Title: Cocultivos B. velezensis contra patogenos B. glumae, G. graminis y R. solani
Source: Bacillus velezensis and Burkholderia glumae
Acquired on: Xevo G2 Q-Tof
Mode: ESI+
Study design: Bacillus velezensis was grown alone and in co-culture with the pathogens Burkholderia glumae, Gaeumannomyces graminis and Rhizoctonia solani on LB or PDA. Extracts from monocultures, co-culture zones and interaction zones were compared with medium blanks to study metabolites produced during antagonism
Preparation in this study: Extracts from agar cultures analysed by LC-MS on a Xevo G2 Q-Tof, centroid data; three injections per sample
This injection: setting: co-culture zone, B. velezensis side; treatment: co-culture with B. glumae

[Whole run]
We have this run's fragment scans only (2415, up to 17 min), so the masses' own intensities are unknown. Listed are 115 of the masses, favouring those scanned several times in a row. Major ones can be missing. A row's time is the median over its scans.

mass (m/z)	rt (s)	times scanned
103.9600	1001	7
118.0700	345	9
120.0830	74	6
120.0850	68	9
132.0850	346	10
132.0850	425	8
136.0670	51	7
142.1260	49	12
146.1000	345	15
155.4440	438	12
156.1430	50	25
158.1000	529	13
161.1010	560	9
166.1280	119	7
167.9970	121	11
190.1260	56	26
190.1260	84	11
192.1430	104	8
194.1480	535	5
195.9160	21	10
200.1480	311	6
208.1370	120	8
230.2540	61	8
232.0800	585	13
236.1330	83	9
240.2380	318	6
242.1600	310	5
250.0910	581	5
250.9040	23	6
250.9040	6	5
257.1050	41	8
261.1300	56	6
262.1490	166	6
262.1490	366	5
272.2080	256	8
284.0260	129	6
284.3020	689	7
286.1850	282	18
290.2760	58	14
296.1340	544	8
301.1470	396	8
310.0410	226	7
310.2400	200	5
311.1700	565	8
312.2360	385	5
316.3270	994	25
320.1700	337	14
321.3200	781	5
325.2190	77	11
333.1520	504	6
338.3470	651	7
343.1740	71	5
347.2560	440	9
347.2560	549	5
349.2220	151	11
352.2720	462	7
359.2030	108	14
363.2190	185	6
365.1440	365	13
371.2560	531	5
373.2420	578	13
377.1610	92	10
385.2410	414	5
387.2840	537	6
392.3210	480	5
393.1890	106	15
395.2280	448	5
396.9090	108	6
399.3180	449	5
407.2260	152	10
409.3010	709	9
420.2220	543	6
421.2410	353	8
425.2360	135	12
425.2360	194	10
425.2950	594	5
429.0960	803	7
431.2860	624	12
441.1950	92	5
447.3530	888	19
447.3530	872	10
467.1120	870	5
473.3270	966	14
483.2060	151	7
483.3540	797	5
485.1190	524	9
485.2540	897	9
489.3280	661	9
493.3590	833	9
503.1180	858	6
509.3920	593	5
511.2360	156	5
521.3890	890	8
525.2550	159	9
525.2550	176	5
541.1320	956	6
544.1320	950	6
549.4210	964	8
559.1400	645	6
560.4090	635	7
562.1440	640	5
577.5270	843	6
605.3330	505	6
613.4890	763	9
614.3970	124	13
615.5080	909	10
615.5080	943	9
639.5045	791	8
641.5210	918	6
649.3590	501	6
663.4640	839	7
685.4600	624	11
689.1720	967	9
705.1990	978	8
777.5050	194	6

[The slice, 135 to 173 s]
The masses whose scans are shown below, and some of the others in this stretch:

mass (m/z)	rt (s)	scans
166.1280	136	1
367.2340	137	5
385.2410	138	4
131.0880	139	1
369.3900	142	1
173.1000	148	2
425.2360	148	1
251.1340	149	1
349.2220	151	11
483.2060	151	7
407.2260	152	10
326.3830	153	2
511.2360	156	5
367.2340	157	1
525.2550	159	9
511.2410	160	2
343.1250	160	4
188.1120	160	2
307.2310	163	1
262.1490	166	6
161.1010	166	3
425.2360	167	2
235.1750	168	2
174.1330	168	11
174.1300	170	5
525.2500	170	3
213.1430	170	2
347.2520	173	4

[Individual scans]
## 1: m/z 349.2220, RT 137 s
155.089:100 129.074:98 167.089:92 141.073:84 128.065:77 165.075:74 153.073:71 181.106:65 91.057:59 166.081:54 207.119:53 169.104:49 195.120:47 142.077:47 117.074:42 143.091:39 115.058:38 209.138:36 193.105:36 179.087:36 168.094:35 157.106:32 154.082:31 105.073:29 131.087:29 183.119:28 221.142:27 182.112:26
Unassigned.

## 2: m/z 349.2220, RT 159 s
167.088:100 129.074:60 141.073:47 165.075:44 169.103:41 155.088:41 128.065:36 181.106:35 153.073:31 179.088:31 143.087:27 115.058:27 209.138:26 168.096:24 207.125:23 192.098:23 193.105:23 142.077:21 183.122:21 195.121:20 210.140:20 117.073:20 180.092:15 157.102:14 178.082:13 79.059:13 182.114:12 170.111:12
By mass alone: 157.102 C12H13+, 143.087 C11H11+.

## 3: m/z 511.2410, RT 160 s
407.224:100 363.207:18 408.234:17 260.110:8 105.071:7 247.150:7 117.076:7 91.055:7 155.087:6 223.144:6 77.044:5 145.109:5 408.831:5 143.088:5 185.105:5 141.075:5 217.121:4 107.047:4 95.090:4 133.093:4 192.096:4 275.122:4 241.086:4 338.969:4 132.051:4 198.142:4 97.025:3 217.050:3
By mass alone: 155.087 C12H11+, 145.109 C5H13N4O+, 105.071 C8H9+, 91.055 C7H7+.

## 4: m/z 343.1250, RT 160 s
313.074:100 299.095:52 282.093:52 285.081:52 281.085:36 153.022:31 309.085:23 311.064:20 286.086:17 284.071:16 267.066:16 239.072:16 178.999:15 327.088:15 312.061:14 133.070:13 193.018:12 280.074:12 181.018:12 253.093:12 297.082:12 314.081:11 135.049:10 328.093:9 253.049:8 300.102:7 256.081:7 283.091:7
Likely metal adduct ion.

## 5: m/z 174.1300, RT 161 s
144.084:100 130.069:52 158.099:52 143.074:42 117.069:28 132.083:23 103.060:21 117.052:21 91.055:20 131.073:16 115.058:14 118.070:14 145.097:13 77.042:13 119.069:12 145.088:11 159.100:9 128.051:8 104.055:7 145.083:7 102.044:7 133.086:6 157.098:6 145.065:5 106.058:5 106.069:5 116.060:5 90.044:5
Tentative composition C12H16N+. A better scan would help confirm this. Some main peaks are unassigned, so the spectrum may be mixed.

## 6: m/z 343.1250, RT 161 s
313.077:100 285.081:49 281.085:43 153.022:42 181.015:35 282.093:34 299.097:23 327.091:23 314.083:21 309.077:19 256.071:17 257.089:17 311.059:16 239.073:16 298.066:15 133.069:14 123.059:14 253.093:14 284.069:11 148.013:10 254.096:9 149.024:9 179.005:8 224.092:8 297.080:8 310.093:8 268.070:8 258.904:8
Likely metal adduct ion.

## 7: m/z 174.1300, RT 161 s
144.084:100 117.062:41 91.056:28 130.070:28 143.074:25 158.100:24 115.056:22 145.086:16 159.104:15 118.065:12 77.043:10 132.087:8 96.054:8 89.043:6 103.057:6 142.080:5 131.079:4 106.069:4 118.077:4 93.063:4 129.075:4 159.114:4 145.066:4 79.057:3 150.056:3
Tentative composition C12H16N+. A better scan would help confirm this. Some main peaks are unassigned, so the spectrum may be mixed.

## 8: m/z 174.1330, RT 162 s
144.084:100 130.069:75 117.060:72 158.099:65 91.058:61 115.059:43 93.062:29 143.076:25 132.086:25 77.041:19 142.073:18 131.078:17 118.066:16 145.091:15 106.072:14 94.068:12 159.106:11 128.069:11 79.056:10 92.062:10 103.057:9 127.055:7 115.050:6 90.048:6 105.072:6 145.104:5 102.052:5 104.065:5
Precursor loses C3H6 to 132.086, C3H9N to 115.059.

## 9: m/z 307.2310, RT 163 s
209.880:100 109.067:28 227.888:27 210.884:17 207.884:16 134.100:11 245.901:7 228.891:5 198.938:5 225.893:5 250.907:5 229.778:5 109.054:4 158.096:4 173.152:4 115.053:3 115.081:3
Tentative composition C19H31O3+. The call may need more than this one scan. Some main peaks are unassigned, so the spectrum may be mixed.

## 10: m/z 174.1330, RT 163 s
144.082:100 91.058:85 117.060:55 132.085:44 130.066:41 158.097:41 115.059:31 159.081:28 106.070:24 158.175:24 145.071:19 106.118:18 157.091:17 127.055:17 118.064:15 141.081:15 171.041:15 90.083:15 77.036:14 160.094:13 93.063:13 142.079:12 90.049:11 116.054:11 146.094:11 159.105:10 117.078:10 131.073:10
Precursor loses C3H6 to 132.085, C3H9N to 115.059, C5H8 to 106.070.

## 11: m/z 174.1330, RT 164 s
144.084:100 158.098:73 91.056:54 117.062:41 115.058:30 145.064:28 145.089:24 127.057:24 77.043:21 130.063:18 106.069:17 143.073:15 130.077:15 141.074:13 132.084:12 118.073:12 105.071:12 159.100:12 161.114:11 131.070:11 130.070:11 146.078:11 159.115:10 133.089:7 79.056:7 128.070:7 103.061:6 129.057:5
Precursor loses C3H9N to 115.058, C5H8 to 106.069.

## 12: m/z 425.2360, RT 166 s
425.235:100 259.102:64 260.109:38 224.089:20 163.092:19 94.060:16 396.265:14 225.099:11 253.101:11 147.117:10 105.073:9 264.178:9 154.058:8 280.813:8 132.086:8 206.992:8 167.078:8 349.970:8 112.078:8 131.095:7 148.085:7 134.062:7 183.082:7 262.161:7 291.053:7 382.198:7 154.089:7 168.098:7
By mass alone: 147.117 C11H15+.

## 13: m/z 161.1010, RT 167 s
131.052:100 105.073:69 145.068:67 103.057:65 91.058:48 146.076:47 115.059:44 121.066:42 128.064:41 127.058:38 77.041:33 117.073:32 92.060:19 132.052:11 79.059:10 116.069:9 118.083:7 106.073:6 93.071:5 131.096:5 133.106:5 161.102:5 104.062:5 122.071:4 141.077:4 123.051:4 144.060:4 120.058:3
Precursor loses C2H6O to 115.059.

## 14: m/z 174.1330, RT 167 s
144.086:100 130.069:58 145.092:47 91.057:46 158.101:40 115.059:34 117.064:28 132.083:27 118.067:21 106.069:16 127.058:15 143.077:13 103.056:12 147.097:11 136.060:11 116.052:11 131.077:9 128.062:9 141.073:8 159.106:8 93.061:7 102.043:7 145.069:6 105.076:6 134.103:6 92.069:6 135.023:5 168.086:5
Precursor loses C3H9N to 115.059, C5H8 to 106.069. Candidate ion formulas, none certain: C9H20NS+, score 0.46.

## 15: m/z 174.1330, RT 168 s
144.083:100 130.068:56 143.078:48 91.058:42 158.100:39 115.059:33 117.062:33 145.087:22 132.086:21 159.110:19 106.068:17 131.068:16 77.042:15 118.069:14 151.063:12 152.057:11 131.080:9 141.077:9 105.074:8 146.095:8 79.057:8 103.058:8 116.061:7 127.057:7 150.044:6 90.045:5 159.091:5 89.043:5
Tentative composition C9H20NS+. The call may need more than this one scan.

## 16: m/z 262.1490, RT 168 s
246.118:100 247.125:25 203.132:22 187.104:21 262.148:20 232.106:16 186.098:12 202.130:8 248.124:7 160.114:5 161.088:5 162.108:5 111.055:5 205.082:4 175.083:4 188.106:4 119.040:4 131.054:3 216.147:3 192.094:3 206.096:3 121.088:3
Candidate ion formulas, none certain: C12H24NO3S+, score 0.62. If right, neutral C12H23NO3S, [M+H]+. Under C12H24NO3S+: assigned ions: 246.118 C11H20NO3S+, 160.114 C11H14N+.

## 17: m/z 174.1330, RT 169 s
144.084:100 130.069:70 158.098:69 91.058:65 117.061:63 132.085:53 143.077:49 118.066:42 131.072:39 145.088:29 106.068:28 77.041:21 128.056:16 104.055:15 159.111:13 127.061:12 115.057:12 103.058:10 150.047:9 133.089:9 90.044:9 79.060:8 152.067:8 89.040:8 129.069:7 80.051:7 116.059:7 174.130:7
Precursor loses C3H6 to 132.085.

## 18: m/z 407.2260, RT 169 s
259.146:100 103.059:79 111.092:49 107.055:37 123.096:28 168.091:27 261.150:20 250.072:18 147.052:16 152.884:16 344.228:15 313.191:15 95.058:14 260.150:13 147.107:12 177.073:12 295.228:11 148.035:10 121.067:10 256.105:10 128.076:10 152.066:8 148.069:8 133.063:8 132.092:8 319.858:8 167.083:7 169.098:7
Tentative composition C26H31O4+. May be an in-source fragment. Some main peaks are unassigned, so the spectrum may be mixed.

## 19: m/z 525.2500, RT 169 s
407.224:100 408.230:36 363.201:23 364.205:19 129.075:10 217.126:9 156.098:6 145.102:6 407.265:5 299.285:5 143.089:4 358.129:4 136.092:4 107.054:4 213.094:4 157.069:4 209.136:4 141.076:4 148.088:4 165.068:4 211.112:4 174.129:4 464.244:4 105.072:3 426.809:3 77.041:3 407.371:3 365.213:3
Tentative composition C28H38NaO8+.
Peaks: m/z 145.102 C11H13+ | m/z 364.205 C24H28O3+• | m/z 407.224 C26H31O4+

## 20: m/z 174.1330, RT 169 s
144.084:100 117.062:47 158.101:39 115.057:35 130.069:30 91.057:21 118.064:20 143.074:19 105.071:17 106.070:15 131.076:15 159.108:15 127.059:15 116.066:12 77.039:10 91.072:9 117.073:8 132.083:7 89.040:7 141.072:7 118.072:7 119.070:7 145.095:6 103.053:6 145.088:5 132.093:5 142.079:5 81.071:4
Tentative composition C9H20NS+. The call may need more than this one scan.
Peaks: m/z 81.071 C6H9+ | m/z 91.057 C4H11S+ | m/z 106.070 C4H12NS+ | m/z 117.073 C6H13S+ | m/z 130.069 C6H12NS+ | m/z 144.084 C7H14NS+ | m/z 158.101 C8H16NS+

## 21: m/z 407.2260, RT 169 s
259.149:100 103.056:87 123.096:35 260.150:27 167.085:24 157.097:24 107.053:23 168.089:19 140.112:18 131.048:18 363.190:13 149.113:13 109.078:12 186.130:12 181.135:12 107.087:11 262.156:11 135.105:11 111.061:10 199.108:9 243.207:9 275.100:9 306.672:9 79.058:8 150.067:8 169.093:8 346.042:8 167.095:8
Tentative composition C26H31O4+. May be an in-source fragment.

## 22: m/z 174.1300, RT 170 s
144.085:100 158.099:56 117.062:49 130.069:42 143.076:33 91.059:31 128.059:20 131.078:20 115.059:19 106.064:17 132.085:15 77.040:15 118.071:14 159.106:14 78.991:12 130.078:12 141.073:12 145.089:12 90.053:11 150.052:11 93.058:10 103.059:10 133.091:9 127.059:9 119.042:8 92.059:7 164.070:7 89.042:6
Tentative composition C12H16N+. A better scan would help confirm this. Some main peaks are unassigned, so the spectrum may be mixed.

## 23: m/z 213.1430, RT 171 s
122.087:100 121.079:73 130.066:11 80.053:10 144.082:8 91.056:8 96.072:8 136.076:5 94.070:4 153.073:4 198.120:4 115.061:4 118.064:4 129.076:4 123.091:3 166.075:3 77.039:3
Unknown.

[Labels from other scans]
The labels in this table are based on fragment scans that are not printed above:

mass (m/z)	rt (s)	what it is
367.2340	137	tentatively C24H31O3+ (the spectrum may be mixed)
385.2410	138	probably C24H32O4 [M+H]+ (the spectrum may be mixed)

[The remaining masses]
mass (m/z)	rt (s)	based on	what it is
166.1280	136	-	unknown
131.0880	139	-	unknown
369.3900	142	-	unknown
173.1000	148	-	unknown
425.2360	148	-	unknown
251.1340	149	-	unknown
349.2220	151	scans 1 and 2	unknown
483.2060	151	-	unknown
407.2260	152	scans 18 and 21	tentatively C26H31O4+ (the spectrum may be mixed)
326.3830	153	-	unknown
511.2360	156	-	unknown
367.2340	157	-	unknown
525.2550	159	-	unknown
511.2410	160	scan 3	unknown
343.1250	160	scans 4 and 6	probably a metal adduct ion
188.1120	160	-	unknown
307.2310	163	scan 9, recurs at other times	tentatively C19H31O3+ (the spectrum may be mixed) (perhaps background, or a peak's tail)
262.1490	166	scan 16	unknown
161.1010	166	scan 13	unknown
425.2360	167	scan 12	unknown
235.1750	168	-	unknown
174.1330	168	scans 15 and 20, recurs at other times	tentatively C9H20NS+ (perhaps background, or a peak's tail)
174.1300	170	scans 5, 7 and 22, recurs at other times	tentatively C12H16N+ (the spectrum may be mixed) (perhaps background, or a peak's tail)
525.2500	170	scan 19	tentatively C28H38NaO8+
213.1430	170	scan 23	unknown
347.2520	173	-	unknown